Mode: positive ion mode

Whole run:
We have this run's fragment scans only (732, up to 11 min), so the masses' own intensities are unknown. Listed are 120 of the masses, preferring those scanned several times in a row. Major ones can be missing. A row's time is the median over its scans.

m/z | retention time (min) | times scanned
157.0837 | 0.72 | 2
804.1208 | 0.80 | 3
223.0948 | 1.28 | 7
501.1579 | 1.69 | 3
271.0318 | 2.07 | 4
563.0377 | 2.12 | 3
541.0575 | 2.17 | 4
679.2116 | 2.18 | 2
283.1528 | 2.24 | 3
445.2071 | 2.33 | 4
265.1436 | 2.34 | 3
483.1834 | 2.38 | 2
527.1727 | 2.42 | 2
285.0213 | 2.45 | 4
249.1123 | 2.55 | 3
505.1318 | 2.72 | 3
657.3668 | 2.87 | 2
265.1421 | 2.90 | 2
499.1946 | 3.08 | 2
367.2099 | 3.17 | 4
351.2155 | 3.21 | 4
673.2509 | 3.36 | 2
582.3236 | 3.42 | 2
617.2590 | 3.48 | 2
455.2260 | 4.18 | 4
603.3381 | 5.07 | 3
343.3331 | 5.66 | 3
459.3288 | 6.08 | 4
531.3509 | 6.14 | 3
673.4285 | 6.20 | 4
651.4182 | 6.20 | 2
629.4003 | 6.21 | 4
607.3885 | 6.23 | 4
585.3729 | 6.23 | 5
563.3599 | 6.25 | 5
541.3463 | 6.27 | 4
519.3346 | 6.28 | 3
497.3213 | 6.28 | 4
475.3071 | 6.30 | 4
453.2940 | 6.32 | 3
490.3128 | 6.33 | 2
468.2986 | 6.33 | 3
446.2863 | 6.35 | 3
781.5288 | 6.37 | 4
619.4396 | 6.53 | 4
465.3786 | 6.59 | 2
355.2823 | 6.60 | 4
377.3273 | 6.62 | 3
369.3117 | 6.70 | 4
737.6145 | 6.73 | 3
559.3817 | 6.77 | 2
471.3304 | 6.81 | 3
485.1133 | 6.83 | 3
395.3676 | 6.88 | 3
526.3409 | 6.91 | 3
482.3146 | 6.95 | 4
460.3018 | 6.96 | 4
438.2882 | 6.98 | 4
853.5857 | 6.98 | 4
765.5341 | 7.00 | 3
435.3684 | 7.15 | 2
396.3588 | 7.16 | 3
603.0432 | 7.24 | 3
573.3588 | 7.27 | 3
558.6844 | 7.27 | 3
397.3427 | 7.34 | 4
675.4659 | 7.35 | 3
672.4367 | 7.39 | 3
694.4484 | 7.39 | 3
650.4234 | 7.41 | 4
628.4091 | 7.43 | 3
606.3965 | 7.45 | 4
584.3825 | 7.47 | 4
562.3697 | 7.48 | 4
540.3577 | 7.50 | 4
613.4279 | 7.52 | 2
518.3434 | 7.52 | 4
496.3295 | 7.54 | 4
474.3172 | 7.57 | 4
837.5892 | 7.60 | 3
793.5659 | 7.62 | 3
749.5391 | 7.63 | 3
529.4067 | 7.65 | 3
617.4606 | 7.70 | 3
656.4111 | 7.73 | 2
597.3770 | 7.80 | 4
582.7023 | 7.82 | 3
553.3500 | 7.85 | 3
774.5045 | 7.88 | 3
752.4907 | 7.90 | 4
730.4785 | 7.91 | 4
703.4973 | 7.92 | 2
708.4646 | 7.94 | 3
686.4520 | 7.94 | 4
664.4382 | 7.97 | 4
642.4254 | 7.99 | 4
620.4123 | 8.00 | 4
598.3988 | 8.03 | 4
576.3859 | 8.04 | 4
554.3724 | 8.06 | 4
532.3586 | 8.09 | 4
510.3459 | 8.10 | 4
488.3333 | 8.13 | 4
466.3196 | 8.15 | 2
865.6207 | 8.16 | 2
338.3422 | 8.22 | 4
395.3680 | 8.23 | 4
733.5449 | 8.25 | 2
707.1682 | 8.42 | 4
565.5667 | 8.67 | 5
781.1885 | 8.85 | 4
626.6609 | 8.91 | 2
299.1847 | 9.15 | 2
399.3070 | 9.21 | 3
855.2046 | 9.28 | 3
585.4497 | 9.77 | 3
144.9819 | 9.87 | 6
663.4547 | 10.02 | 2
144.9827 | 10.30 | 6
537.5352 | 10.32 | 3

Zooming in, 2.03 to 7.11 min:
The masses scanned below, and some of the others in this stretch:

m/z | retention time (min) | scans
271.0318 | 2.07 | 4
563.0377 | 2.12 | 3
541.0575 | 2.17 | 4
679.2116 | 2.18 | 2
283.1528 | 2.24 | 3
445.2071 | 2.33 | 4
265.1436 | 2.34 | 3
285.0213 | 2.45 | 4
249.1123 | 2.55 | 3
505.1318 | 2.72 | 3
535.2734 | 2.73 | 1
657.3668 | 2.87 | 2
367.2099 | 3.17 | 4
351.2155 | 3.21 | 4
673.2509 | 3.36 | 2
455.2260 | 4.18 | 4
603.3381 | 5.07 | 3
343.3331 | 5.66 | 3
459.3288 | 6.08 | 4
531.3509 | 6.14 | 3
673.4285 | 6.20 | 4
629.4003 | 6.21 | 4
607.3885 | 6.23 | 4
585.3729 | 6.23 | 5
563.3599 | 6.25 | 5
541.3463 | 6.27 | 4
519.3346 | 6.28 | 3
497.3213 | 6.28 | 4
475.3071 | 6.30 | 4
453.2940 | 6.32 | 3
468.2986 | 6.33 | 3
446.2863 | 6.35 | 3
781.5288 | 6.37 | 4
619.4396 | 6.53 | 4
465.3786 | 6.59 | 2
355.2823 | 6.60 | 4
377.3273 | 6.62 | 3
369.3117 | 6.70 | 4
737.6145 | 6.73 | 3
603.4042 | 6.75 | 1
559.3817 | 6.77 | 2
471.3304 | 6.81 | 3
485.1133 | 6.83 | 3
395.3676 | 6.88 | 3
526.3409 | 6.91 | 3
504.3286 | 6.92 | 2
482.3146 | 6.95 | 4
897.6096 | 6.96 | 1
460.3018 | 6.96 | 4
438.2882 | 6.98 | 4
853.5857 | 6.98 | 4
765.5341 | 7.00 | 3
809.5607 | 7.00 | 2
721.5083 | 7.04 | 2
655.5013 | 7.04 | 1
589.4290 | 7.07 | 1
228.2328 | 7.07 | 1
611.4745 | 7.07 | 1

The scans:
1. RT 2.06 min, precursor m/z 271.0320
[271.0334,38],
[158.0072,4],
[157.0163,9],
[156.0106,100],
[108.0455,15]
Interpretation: Neutral formula C9H10N4O2S2 ([M+H]+); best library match sulfamethizole, SMILES Cc1nnc(NS(=O)(=O)c2ccc(N)cc2)s1. A positional isomer or stereoisomer could give the same spectrum. Class: Benzene and substituted derivatives.
Annotated peaks: 271.0334 = C9H11N4O2S2+ precursor; 156.0106 = C6H6NO2S+ loss of C3H5N3S

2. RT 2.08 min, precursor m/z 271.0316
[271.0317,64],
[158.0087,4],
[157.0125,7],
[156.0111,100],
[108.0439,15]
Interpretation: C9H10N4O2S2, seen as [M+H]+. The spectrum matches sulfamethizole, Cc1nnc(NS(=O)(=O)c2ccc(N)cc2)s1 (MSI level 2). Isomers are not excluded. Class: Benzenoids > Benzene and substituted derivatives.
Annotated peaks: 271.0317 = C9H11N4O2S2+ precursor; 158.0087 = C6H8NS2+ loss of C3H3N3O2; 156.0111 = C6H6NO2S+ loss of C3H5N3S; 108.0439 = C6H6NO+ loss of C3H5N3OS2

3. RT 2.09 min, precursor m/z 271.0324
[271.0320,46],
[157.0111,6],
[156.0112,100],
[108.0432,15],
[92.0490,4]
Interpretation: sulfamethizole, C9H10N4O2S2, [M+H]+, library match (level 2). SMILES Cc1nnc(NS(=O)(=O)c2ccc(N)cc2)s1. (Benzene and substituted derivatives).
Annotated peaks: 271.0320 = C9H11N4O2S2+ precursor; 156.0112 = C6H6NO2S+ loss of C3H5N3S; 108.0432 = C4H4N4+•; 92.0490 = C6H6N+ loss of C3H5N3O2S2

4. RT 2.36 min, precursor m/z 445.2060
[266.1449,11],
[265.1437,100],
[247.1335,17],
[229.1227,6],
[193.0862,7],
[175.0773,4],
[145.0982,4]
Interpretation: Level 3: C21H32O10 | [M+H]+ | CC(C=CC1(O)C2(C)COC1(C)CC(OC1OC(CO)C(O)C(O)C1O)C2)=CC(=O)O or isomer. Belongs to Lipids and lipid-like molecules > Prenol lipids.
Annotated peaks: 265.1437 = C15H21O4+ loss of C6H12O6; 247.1335 = C15H19O3+ loss of C6H14O7; 229.1227 = C15H17O2+; 193.0862 = C11H13O3+

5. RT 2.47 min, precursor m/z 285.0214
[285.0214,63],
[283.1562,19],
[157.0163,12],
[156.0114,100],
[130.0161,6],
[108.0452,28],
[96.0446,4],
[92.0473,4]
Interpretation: The ion is C10H10ClN4O2S+. Likely class: Benzene and substituted derivatives.
Annotated peaks: 285.0214 = C10H10ClN4O2S+ precursor; 156.0114 = C6H6NO2S+ loss of C4H4ClN3; 130.0161 = C4H5ClN3+ loss of C6H5NO2S; 96.0446 = C5H6NO+ loss of C5H4ClN3OS

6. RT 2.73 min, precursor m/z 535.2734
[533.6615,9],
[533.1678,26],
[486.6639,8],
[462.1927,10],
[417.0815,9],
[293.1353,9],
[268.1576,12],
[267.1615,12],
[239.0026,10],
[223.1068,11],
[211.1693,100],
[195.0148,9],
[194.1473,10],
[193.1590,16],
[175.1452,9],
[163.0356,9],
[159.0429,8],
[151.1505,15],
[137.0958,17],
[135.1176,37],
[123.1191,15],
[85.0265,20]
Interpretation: The ion is C25H43O12+.
Annotated peaks: 239.0026 = C6H7O10+; 211.1693 = C13H23O2+; 193.1590 = C13H21O+; 159.0429 = C10H7O2+; 137.0958 = C9H13O+; 135.1176 = C10H15+

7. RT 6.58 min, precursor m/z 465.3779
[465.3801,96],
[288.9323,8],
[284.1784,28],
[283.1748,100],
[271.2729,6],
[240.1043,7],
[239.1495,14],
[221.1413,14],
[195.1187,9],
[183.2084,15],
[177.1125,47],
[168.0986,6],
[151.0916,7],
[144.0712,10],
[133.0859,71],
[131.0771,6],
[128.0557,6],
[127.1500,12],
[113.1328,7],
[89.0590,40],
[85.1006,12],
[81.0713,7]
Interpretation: C25H53O7+; most likely C25H52O7 as [M+H]+. No structure assigned.
Annotated peaks: 465.3801 = C25H53O7+ precursor; 283.1748 = C12H27O7+ loss of C13H26; 239.1495 = C10H23O6+; 113.1328 = C8H17+; 85.1006 = C6H13+
Structure candidates for C25H52O7 [M+H]+, most likely first: CCCCCCCCCCCCCOCCOCCOCCOCCOCCOCCO 0.34; CC(C)CCCCCCCCCCOCCOCCOCCOCCOCCOCCO 0.13; other 0.53

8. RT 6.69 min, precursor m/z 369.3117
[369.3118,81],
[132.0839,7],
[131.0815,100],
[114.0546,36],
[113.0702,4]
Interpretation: Best ion formula, uncertain: C21H41N2O3+.
Annotated peaks: 369.3118 = C21H41N2O3+ precursor; 131.0815 = C5H11N2O2+; 114.0546 = C5H8NO2+; 113.0702 = C5H9N2O+

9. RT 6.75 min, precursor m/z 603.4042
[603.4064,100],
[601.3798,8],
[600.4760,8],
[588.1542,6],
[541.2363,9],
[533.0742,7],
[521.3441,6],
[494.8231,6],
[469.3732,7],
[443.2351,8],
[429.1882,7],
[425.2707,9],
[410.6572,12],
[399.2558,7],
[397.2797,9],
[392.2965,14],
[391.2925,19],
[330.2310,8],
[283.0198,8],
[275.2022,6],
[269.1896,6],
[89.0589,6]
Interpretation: Best ion formula, uncertain: C30H60NaO10+. This ion alone may not settle the call.

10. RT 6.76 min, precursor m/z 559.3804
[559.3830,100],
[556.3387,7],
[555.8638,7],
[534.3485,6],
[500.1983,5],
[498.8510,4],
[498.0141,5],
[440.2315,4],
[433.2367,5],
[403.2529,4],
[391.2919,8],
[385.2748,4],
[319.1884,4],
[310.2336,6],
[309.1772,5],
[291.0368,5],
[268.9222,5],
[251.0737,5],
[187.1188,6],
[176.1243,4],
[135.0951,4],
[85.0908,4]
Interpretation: Best ion formula, uncertain: C28H56NaO9+. A better scan would help confirm this.

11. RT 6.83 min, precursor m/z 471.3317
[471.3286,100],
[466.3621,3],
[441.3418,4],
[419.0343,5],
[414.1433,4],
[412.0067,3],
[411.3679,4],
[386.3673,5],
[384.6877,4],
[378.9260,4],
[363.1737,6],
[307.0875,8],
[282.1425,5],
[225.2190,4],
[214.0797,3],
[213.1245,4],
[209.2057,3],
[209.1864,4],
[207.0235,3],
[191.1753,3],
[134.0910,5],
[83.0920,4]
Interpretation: Best ion formula, uncertain: C24H48NaO7+. This ion alone may not settle the call.

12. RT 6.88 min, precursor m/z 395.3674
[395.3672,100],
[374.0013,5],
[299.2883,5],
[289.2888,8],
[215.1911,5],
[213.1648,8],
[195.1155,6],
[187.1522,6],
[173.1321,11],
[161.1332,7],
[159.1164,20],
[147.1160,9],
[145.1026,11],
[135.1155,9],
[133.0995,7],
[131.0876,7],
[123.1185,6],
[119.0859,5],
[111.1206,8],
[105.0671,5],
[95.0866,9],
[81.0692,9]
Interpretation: Best ion formula, uncertain: C29H47+.

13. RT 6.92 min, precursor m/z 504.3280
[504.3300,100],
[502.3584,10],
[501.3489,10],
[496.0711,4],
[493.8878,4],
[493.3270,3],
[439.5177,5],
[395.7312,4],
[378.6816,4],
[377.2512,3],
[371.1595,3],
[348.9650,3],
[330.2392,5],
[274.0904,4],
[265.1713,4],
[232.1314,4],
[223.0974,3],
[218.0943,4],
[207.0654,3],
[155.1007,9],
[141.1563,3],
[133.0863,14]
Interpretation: Fragments with one fitting formula: 133.0863 C6H13O3+. Possible markers: 133.0863 (polyethylene glycol unit). Formula: undetermined. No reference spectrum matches.

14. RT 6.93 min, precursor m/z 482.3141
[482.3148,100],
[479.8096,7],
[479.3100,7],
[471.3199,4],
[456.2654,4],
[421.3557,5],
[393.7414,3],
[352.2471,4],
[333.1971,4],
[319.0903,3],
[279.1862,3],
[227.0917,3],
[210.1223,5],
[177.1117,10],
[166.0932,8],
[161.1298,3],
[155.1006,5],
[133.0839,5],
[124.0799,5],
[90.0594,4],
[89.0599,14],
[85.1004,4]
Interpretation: Fragments with one fitting formula: 89.0599 C4H9O2+, 85.1004 C6H13+. Possible markers: 89.0599 (polyethylene glycol unit). Formula: undetermined. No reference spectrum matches.

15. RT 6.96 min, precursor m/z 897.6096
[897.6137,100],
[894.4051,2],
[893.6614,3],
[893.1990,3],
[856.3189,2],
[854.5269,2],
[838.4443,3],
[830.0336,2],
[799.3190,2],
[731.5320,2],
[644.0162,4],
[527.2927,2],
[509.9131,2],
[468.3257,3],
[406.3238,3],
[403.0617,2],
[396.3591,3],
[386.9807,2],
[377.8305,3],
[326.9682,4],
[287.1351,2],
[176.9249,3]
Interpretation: Best ion formula, uncertain: C44H90NaO16+. This ion alone may not settle the call.

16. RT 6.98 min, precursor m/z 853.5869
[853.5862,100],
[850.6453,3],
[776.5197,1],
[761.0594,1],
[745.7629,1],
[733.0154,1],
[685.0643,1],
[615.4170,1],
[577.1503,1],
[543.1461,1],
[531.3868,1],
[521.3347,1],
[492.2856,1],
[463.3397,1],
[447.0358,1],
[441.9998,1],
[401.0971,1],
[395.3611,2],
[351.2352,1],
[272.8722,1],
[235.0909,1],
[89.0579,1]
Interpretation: Best ion formula, uncertain: C42H86NaO15+. This ion alone may not settle the call.

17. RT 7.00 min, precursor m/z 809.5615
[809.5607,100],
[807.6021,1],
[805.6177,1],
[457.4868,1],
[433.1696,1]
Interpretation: Best ion formula, uncertain: C40H82NaO14+. This ion alone may not settle the call.

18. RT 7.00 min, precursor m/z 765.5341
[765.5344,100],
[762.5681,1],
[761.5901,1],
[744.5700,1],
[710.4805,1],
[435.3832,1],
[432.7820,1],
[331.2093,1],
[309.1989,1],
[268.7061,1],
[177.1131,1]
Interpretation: Best ion formula, uncertain: C38H78NaO13+. This ion alone may not settle the call.

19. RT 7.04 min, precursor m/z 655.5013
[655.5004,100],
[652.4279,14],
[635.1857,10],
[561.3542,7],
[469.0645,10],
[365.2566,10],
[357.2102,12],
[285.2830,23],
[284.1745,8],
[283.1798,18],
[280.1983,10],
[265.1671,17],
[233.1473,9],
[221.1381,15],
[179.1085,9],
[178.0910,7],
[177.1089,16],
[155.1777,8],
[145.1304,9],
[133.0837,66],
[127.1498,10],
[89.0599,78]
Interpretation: The ion is C34H71O11+. A better scan would help confirm this.

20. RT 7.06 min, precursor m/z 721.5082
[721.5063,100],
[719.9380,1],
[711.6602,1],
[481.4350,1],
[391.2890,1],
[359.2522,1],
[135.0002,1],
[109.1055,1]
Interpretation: Best ion formula, uncertain: C36H74NaO12+. This ion alone may not settle the call.

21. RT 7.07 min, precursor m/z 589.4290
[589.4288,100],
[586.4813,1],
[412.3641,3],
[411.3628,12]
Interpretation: Best ion formula, uncertain: C30H62NaO9+. This ion alone may not settle the call.

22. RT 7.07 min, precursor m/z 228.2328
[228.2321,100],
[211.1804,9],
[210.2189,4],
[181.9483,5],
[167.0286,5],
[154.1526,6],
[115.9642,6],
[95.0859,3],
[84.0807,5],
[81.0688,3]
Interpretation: Best ion formula, uncertain: C14H30NO+. A better scan would help confirm this.

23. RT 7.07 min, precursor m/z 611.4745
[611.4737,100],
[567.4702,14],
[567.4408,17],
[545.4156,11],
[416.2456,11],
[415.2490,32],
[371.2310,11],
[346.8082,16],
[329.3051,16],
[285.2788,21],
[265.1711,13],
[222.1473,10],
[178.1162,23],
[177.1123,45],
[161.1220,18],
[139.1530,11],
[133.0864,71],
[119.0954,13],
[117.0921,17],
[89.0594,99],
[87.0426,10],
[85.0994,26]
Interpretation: C32H67O10+; most likely C32H66O10 as [M+H]+. No structure assigned. A better scan would help confirm this.
Annotated peaks: 611.4737 = C32H67O10+ precursor; 329.3051 = C20H41O3+; 285.2788 = C18H37O2+; 177.1123 = C8H17O4+; 133.0864 = C6H13O3+; 89.0594 = C4H9O2+
Structure candidates for C32H66O10 [M+H]+, most likely first: CCCCCCCCCCCCCCOCCOCCOCCOCCOCCOCCOCCOCCOCCO 0.31; CC(C)(C)OCCCCCCCCCCCCOCCOCCOCCOCCOCCOCCOCCOCCO 0.05; CCCCCCCCCCCCOCCCCOCCOCCOCCOCCOCCOCCOCCOCCO 0.03; other 0.61

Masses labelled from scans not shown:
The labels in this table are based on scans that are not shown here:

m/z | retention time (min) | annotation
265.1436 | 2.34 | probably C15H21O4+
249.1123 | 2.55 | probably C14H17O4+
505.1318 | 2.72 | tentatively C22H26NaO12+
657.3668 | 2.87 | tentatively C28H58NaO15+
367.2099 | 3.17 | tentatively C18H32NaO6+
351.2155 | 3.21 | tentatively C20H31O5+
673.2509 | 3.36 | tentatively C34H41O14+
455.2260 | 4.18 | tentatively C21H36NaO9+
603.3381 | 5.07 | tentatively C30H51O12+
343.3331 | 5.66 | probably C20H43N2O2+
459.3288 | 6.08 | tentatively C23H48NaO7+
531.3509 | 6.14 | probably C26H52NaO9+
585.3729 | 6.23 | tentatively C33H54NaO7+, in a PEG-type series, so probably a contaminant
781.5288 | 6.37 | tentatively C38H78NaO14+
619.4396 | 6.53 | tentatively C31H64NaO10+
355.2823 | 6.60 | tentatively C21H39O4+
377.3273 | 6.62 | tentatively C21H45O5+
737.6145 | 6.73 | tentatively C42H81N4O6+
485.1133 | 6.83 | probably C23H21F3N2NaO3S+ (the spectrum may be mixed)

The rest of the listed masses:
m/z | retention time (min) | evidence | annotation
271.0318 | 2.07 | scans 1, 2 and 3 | putatively sulfamethizole, C9H10N4O2S2 [M+H]+, often an added standard
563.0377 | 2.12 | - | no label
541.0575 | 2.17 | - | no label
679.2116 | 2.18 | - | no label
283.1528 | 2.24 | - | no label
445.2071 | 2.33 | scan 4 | tentatively CC(C=CC1(O)C2(C)COC1(C)CC(OC1OC(CO)C(O)C(O)C1O)C2)=CC(=O)O or an isomer, C21H32O10 [M+H]+
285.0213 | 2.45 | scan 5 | C10H10ClN4O2S+
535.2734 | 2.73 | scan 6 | C25H43O12+
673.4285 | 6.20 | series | probably a PEG-type polymer or detergent, one of a series 44.026 Da apart in neutral mass
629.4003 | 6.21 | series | probably a PEG-type polymer or detergent, one of a series 44.026 Da apart in neutral mass
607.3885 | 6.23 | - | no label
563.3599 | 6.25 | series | probably a PEG-type polymer or detergent, one of a series 44.026 Da apart in neutral mass
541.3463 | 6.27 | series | probably a PEG-type polymer or detergent, one of a series 44.026 Da apart in neutral mass
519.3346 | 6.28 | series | probably a PEG-type polymer or detergent, one of a series 44.026 Da apart in neutral mass
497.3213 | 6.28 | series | probably a PEG-type polymer or detergent, one of a series 44.026 Da apart in neutral mass
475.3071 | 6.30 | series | probably a PEG-type polymer or detergent, one of a series 44.026 Da apart in neutral mass
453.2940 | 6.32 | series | probably a PEG-type polymer or detergent, one of a series 44.026 Da apart in neutral mass
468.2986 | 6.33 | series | probably a PEG-type polymer or detergent, one of a series 44.026 Da apart in neutral mass
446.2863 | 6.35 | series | probably a PEG-type polymer or detergent, one of a series 44.026 Da apart in neutral mass
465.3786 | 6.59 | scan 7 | probably C25H52O7 [M+H]+
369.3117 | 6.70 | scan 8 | tentatively C21H41N2O3+
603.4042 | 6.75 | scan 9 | tentatively C30H60NaO10+
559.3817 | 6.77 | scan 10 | tentatively C28H56NaO9+
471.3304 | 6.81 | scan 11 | tentatively C24H48NaO7+
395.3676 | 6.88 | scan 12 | tentatively C29H47+
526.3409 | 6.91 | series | probably a PEG-type polymer or detergent, one of a series 44.026 Da apart in neutral mass
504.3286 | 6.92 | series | probably a PEG-type polymer or detergent, one of a series 44.026 Da apart in neutral mass
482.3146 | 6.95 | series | probably a PEG-type polymer or detergent, one of a series 44.026 Da apart in neutral mass
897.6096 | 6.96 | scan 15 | tentatively C44H90NaO16+
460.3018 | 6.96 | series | probably a PEG-type polymer or detergent, one of a series 44.026 Da apart in neutral mass
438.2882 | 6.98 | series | probably a PEG-type polymer or detergent, one of a series 44.026 Da apart in neutral mass
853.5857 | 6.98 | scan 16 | tentatively C42H86NaO15+
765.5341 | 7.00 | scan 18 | tentatively C38H78NaO13+
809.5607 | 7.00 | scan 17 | tentatively C40H82NaO14+
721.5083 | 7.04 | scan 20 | tentatively C36H74NaO12+
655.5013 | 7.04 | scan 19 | probably C34H71O11+, in a PEG-type series, so probably a contaminant
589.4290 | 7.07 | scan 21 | tentatively C30H62NaO9+
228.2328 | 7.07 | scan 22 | tentatively C14H30NO+
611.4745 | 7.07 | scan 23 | probably C32H66O10 [M+H]+, in a PEG-type series, so probably a contaminant